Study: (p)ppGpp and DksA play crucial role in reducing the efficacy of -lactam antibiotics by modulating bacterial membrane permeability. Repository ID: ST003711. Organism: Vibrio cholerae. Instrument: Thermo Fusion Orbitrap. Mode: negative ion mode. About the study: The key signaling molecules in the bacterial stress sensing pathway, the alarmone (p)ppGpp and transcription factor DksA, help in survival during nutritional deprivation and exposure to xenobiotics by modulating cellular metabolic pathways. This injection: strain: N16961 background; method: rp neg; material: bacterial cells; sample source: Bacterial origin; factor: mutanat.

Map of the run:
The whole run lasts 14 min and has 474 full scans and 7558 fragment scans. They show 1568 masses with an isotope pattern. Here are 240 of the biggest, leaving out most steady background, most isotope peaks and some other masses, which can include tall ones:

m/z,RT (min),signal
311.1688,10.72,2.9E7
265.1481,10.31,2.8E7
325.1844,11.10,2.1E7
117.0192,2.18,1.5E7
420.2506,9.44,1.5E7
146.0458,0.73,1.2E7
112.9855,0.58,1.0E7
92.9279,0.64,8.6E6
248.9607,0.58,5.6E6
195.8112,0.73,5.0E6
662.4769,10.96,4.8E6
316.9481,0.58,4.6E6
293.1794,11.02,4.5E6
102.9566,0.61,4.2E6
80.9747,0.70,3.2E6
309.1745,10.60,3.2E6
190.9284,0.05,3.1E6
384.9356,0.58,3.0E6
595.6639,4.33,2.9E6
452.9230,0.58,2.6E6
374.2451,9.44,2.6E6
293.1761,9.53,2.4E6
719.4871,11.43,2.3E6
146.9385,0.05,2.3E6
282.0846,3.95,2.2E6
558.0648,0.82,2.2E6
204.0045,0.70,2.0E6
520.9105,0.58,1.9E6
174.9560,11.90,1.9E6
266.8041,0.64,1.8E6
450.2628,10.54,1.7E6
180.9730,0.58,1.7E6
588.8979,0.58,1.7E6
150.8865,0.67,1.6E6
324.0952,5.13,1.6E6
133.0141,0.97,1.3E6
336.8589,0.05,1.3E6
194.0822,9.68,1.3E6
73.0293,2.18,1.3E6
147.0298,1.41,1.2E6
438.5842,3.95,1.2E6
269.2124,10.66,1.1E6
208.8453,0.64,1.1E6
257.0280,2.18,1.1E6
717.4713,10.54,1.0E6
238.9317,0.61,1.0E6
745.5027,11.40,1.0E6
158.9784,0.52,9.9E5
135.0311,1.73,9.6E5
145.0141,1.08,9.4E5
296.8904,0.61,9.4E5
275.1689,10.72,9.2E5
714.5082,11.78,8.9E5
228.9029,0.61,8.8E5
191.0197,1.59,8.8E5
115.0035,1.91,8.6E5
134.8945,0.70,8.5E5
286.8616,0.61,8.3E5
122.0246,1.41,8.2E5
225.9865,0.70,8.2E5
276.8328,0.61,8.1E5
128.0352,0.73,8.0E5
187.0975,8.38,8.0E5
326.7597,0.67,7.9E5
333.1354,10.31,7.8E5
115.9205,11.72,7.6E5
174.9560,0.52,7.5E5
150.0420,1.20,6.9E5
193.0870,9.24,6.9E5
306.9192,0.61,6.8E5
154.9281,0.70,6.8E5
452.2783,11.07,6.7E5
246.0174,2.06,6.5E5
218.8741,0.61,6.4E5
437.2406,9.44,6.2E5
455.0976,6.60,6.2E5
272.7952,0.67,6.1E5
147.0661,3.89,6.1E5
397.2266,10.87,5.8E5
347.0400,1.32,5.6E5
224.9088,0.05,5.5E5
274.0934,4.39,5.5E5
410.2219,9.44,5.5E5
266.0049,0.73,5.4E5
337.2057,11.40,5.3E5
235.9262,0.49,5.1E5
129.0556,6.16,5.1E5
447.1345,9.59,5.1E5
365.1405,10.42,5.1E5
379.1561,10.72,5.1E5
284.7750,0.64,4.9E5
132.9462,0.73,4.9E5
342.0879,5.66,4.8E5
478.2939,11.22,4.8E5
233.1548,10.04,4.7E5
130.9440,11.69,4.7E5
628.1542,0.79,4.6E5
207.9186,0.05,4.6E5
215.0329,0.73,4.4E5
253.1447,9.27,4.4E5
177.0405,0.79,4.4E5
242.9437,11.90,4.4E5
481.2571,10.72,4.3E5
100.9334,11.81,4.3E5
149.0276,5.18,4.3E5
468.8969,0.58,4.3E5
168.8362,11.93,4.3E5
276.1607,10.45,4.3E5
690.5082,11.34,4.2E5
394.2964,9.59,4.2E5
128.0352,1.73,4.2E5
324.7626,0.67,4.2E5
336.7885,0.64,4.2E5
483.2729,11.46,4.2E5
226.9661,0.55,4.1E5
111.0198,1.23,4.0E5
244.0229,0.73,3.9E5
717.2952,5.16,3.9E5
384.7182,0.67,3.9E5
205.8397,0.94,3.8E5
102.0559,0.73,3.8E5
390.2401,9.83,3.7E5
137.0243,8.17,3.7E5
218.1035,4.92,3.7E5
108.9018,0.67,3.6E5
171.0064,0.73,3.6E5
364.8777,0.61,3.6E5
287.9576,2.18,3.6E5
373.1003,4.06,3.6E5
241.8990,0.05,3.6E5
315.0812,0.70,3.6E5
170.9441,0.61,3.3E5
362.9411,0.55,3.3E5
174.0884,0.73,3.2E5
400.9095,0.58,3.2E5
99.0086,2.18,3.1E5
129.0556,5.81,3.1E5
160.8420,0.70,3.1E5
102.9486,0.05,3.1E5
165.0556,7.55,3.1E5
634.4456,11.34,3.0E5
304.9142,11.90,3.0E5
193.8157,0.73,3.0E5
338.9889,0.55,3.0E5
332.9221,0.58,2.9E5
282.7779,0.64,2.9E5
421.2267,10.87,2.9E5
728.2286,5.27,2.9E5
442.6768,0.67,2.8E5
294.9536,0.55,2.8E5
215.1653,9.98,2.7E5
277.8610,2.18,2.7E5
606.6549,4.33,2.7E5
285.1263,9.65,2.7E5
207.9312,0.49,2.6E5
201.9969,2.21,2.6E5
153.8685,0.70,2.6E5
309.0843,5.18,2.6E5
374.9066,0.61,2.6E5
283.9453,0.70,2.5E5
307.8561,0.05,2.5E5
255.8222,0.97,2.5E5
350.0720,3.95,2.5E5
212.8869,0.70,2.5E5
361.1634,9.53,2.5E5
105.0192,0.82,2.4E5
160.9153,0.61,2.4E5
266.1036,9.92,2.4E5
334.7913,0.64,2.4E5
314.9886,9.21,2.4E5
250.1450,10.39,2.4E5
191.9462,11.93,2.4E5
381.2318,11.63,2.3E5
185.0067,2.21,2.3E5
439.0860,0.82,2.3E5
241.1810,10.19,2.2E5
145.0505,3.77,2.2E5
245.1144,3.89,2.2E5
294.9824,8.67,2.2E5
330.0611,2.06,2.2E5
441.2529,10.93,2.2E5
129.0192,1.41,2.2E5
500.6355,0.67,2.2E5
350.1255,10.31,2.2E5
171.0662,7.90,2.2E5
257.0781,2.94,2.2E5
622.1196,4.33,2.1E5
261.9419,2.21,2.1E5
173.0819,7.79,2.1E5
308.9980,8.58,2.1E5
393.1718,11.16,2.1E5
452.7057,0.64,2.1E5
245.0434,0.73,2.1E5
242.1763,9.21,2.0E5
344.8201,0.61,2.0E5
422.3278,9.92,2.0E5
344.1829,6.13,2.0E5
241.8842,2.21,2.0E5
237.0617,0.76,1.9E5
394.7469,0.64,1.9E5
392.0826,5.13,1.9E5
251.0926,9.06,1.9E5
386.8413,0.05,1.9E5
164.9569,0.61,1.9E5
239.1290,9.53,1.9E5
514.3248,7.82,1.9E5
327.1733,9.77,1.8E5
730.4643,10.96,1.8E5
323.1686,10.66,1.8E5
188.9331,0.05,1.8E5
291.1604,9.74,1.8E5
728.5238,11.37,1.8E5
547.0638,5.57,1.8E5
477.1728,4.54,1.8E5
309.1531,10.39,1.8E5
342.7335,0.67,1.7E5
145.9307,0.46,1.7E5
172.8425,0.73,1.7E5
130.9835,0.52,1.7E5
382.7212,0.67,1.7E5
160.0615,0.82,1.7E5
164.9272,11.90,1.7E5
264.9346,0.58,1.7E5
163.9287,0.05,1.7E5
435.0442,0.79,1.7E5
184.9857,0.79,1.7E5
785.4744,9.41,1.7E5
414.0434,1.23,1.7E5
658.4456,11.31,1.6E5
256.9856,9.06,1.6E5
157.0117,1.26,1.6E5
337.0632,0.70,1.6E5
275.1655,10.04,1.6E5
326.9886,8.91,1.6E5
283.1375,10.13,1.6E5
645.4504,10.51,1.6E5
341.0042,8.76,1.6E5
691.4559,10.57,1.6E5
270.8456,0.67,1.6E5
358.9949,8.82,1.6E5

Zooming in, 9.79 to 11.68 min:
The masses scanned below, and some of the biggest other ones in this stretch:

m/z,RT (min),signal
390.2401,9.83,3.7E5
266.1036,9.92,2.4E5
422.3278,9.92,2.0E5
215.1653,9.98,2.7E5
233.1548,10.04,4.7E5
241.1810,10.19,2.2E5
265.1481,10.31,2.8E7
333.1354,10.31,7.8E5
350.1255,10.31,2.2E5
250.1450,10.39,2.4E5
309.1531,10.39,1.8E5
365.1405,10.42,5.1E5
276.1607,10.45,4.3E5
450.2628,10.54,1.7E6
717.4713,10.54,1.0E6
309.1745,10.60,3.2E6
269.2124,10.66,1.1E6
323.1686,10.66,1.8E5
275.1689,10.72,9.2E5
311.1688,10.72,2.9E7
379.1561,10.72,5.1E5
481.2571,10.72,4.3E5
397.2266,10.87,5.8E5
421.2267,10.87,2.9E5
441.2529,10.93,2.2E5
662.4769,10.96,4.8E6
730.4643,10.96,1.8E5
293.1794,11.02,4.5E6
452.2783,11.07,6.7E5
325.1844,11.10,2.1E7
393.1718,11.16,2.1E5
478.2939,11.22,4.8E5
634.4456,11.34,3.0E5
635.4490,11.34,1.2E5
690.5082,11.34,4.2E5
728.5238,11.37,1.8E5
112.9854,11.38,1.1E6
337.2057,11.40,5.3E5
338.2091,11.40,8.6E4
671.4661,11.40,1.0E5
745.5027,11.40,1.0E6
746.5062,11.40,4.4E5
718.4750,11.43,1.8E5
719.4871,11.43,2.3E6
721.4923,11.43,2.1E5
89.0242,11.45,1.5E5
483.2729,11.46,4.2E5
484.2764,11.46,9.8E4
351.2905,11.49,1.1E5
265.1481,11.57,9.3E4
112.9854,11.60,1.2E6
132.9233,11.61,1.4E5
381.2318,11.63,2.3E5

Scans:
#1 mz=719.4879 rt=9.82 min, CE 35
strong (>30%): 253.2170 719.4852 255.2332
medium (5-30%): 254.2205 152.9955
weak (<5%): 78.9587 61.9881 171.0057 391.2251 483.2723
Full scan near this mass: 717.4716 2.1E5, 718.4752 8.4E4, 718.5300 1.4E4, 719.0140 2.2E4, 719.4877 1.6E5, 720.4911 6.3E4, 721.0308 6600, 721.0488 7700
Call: [M-H]- of PG 16:0_16:1, C38H73O10P (rule-based lipid annotation).
Peaks: m/z 152.9955 C3H6O5P-; m/z 253.2170 C16H29O2-; m/z 255.2332 C16H31O2-; m/z 719.4852 C38H72O10P- (precursor)

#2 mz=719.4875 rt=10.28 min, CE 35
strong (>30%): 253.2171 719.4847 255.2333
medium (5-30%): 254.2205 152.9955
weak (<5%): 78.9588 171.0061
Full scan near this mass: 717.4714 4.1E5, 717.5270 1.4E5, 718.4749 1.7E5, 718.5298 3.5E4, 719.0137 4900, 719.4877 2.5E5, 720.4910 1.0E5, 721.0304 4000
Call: PG 16:0_16:1, C38H73O10P, [M-H]-; phosphatidylglycerol (or its isomer BMP) by its class-specific fragments.
Peaks: m/z 78.9588 O3P-; m/z 152.9955 C3H6O5P-; m/z 253.2171 C16H29O2-; m/z 255.2333 C16H31O2-; m/z 719.4847 C38H72O10P- (precursor)

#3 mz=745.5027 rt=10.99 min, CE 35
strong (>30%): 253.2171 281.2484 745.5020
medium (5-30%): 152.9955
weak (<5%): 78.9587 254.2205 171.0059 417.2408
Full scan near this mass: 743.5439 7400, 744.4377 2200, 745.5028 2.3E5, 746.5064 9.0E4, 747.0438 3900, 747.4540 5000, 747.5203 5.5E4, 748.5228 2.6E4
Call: Fragments are those of a phosphatidylglycerol (or its isomer BMP). Mass fits PG 16:1_18:1, C40H75O10P, as [M-H]-. Chain lengths come from the fragments; sn-positions and double-bond positions are open.
Peaks: m/z 78.9587 O3P-; m/z 152.9955 C3H6O5P-; m/z 253.2171 C16H29O2-; m/z 281.2484 C18H33O2-; m/z 745.5020 C40H74O10P- (precursor)

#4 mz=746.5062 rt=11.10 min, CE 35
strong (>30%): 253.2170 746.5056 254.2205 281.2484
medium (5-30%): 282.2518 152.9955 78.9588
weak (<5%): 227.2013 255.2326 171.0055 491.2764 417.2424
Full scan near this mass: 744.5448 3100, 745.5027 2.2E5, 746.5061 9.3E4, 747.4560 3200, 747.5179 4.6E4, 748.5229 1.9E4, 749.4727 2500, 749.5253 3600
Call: Ion formula probably C40H74O10P-.

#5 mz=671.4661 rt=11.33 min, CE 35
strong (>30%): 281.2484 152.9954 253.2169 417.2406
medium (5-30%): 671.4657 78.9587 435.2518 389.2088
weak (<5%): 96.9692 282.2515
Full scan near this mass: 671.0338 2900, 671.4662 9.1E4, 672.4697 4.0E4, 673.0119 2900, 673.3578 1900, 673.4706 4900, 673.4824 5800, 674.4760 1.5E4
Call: PA 16:1_18:1, C37H69O8P, [M-H]-; phosphatidic acid by its class-specific fragments. Double-bond positions are not determined.
Peaks: m/z 78.9587 O3P-; m/z 96.9692 H2O4P-; m/z 152.9954 C3H6O5P-; m/z 253.2169 C16H29O2-; m/z 281.2484 C18H33O2-; m/z 389.2088 C19H34O6P-; m/z 417.2406 C21H38O6P-; m/z 435.2518 C21H40O7P-; m/z 671.4657 C37H68O8P- (precursor)

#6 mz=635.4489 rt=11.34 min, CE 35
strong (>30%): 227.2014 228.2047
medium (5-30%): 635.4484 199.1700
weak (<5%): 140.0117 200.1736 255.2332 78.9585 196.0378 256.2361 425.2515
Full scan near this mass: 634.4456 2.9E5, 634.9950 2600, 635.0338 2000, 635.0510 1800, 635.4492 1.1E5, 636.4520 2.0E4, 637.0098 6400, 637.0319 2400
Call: A weak lead: PE 28:0, C33H66NO8P, [M-H]-. The selected precursor is its M+1 isotope peak.

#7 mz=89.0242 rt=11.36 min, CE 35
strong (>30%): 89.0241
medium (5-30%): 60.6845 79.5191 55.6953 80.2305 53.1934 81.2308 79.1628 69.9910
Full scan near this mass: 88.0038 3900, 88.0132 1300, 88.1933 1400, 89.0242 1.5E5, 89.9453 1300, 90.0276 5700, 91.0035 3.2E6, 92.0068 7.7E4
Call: Ion formula probably C3H5O3-. May be an in-source fragment.

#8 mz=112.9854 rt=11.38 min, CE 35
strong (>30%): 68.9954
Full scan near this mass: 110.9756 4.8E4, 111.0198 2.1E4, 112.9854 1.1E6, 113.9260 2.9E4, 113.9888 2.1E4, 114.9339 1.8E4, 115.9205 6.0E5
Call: [M-H]- of C2HF3O2, probably Trifluoroacetic acid, O=C(O)C(F)(F)F. A better scan would help confirm this.
Structure candidates for C2HF3O2 [M-H]-, most likely first: Trifluoroacetic acid, O=C(O)C(F)(F)F 77%; something else 23%
Peaks: m/z 68.9954 CF3- (loss of CO2)

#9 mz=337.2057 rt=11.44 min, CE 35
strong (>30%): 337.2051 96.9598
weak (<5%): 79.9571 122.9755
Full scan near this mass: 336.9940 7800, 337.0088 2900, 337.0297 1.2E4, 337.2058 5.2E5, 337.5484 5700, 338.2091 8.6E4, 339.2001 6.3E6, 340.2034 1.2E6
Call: [M-H]- of C16H34O5S; probably 2-tetradecoxyethyl hydrogen sulfate, CCCCCCCCCCCCCCOCCOS(=O)(=O)O or a near isomer. Class: Organic sulfuric acids and derivatives.
Peaks: m/z 96.9598 HO4S-; m/z 122.9755 C2H3O4S-; m/z 337.2051 C16H33O5S- (precursor)

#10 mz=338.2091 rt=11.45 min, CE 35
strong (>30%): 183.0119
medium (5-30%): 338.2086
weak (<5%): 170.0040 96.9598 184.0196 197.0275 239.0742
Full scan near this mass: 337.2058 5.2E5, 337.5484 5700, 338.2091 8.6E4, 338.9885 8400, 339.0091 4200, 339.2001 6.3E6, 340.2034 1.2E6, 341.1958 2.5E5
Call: Composition C16H33O5S-; not identified further. The selected precursor is its M+1 isotope peak.

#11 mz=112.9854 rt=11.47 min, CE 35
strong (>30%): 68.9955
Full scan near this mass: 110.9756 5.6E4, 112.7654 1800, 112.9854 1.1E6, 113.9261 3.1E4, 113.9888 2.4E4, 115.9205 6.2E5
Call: [M-H]- of C2HF3O2, probably Trifluoroacetic acid, O=C(O)C(F)(F)F.
Structure candidates for C2HF3O2 [M-H]-, most likely first: Trifluoroacetic acid, O=C(O)C(F)(F)F 81%; something else 19%
Peaks: m/z 68.9955 CF3- (loss of CO2)

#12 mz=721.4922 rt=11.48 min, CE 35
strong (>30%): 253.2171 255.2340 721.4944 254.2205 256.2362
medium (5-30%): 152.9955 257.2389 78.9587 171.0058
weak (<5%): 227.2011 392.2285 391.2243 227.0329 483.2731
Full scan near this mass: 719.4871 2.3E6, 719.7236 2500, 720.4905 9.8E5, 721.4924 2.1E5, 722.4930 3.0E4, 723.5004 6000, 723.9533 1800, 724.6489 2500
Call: Ion formula probably C38H72O10P-. The selected precursor is its M+2 isotope peak.

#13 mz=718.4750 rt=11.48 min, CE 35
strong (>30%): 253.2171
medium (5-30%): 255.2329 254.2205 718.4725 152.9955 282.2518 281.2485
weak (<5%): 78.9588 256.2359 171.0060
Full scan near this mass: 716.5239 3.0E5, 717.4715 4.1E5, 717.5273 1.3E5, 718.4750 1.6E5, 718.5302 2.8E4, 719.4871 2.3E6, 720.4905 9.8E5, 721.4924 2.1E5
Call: Composition C38H70O10P-; not identified further. The selected precursor is its M+1 isotope peak.

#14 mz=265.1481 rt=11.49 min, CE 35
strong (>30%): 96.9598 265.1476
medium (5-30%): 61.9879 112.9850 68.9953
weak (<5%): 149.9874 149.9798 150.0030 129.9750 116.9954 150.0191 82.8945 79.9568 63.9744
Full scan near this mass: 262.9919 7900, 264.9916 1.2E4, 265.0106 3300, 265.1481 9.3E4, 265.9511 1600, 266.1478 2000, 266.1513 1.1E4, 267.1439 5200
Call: [M-H]- of C12H26O4S; probably Dodecyl sulfate, CCCCCCCCCCCCOS(=O)(=O)O or a near isomer. Class: Organic sulfuric acids and derivatives.
Structure candidates for C12H26O4S [M-H]-, most likely first: Dodecyl sulfate, CCCCCCCCCCCCOS(=O)(=O)O 43%; something else 57%
Peaks: m/z 96.9598 HO4S-; m/z 265.1476 C12H25O4S- (precursor)

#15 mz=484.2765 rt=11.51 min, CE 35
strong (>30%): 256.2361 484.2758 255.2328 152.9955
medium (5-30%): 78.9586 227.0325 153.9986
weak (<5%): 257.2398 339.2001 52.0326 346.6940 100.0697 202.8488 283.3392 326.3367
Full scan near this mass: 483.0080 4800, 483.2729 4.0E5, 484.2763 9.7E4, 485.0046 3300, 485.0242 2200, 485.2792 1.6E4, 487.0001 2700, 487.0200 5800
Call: Composition C22H44O9P-; not identified further. The selected precursor is its M+1 isotope peak.

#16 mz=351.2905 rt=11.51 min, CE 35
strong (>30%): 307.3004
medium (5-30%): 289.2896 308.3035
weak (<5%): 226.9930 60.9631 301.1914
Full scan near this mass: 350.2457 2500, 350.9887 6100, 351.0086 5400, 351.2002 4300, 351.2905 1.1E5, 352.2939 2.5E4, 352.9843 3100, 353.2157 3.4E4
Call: Ion C22H39O3-, likely [M-H]- of C22H40O3; structure open.
Peaks: m/z 289.2896 C21H37- (loss of CH2O3); m/z 307.3004 C21H39O- (loss of CO2)

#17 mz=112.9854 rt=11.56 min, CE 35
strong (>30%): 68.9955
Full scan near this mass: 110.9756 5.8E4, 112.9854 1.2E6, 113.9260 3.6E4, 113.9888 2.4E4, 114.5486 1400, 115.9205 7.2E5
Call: [M-H]- of C2HF3O2, probably Trifluoroacetic acid, O=C(O)C(F)(F)F. Class: Carboxylic acids and derivatives. A better scan would help confirm this.
Structure candidates for C2HF3O2 [M-H]-, most likely first: Trifluoroacetic acid, O=C(O)C(F)(F)F 77%; something else 23%
Peaks: m/z 68.9955 CF3- (loss of CO2)

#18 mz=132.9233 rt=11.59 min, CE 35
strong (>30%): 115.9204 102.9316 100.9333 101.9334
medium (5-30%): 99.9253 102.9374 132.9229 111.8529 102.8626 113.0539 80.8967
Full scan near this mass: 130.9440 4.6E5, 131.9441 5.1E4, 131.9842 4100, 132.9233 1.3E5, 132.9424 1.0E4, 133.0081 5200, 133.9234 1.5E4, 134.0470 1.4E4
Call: Likely inorganic or metal-containing ion.

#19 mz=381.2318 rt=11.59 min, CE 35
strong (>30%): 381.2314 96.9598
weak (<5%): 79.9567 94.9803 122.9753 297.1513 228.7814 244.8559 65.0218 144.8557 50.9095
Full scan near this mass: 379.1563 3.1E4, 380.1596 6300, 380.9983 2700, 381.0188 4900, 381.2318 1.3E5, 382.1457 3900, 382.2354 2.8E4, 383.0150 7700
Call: [M-H]- of C18H38O6S; a weak lead is 2-(2-tetradecoxyethoxy)ethyl hydrogen sulfate, CCCCCCCCCCCCCCOCCOCCOS(=O)(=O)O or something close to it. Class: Organic sulfuric acids and derivatives.
Peaks: m/z 96.9598 HO4S-; m/z 381.2314 C18H37O6S- (precursor)

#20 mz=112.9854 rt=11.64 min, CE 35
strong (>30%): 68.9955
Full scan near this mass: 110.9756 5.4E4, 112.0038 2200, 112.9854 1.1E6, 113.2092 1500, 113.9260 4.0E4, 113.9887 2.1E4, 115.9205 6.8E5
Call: [M-H]- of C2HF3O2, probably Trifluoroacetic acid, O=C(O)C(F)(F)F. Class: Carboxylic acids and derivatives.
Structure candidates for C2HF3O2 [M-H]-, most likely first: Trifluoroacetic acid, O=C(O)C(F)(F)F 81%; something else 19%
Peaks: m/z 68.9955 CF3- (loss of CO2)

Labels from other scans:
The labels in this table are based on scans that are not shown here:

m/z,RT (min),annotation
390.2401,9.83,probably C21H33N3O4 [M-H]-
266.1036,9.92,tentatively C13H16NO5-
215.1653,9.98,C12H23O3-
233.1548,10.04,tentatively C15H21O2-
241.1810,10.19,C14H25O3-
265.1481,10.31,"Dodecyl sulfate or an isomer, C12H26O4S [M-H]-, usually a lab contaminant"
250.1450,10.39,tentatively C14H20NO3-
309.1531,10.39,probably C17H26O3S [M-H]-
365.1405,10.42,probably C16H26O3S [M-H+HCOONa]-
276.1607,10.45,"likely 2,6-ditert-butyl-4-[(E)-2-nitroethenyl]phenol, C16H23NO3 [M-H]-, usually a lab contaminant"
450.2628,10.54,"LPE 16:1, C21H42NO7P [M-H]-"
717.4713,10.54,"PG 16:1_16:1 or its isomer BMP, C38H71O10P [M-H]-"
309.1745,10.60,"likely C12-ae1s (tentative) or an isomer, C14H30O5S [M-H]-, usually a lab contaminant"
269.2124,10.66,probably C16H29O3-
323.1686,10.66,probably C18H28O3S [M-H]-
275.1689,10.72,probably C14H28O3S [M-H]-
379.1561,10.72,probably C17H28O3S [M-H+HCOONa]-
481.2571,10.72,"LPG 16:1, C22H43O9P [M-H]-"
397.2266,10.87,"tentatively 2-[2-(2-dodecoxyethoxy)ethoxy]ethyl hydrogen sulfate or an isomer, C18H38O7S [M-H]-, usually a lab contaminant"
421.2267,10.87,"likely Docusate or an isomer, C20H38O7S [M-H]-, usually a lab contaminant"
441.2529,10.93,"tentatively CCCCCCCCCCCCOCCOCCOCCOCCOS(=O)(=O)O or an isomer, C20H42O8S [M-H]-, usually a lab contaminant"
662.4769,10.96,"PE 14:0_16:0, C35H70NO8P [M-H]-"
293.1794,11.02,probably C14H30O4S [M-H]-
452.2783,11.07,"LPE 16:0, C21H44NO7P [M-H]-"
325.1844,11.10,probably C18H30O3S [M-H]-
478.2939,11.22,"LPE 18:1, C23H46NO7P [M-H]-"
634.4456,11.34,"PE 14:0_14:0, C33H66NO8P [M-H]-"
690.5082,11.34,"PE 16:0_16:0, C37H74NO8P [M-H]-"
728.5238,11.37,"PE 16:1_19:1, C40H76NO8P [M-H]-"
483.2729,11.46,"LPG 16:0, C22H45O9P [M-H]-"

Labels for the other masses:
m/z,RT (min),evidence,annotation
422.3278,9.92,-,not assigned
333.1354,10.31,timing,"probably [M-H+HCOONa]- of the molecule that gives 265.1481 (Dodecyl sulfate or an isomer), usually a lab contaminant"
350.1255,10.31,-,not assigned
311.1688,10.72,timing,probably [M-H]- of the molecule that gives 379.1561 (C17H28O3S)
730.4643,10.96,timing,probably [M-H+HCOONa]- of the molecule that gives 662.4769 (PE 14:0_16:0)
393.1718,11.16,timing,probably [M-H+HCOONa]- of the molecule that gives 325.1844 (C18H30O3S)
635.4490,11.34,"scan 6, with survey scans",probably an isotope peak of 634.4456
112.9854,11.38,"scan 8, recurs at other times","likely Trifluoroacetic acid, C2HF3O2 [M-H]-, usually a lab contaminant (perhaps background, or a peak's tail)"
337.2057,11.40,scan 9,"likely 2-tetradecoxyethyl hydrogen sulfate or an isomer, C16H34O5S [M-H]-, usually a lab contaminant"
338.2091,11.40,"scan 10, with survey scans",probably an isotope peak of 337.2057
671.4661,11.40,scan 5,"PA 16:1_18:1, C37H69O8P [M-H]-"
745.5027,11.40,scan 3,"PG 16:1_18:1 or its isomer BMP, C40H75O10P [M-H]-"
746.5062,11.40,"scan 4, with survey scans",probably an isotope peak of 745.5027
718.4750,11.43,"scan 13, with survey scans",probably an isotope peak of 717.4715
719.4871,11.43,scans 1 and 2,"PG 16:0_16:1 or its isomer BMP, C38H73O10P [M-H]-"
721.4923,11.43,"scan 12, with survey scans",probably an isotope peak of 719.4871
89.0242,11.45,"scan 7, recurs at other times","tentatively C3H5O3- (perhaps background, or a peak's tail)"
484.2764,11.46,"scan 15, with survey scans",probably an isotope peak of 483.2729
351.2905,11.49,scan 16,probably C22H40O3 [M-H]-
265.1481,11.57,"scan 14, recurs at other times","likely Dodecyl sulfate or an isomer, C12H26O4S [M-H]-, usually a lab contaminant (perhaps background, or a peak's tail)"
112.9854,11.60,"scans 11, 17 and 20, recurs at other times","likely Trifluoroacetic acid, C2HF3O2 [M-H]-, usually a lab contaminant (perhaps background, or a peak's tail)"
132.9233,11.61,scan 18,probably an inorganic or metal-containing ion
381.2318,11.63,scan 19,"tentatively 2-(2-tetradecoxyethoxy)ethyl hydrogen sulfate or an isomer, C18H38O6S [M-H]-, usually a lab contaminant"

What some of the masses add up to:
- At 10.31 min, 2 masses probably come from one molecule, Dodecyl sulfate or an isomer (C12H26O4S), usually a lab contaminant: 265.1481 [M-H]- and 333.1354 [M-H+HCOONa]-.
- At 10.72 min, 2 masses probably come from one molecule, C17H28O3S: 379.1561 [M-H+HCOONa]- and 311.1688 [M-H]-.
- At 10.96 min, 2 masses probably come from one molecule, PE 14:0_16:0 (C35H70NO8P): 662.4769 [M-H]- and 730.4643 [M-H+HCOONa]-.
- At 11.10 min, 2 masses probably come from one molecule, C18H30O3S: 325.1844 [M-H]- and 393.1718 [M-H+HCOONa]-.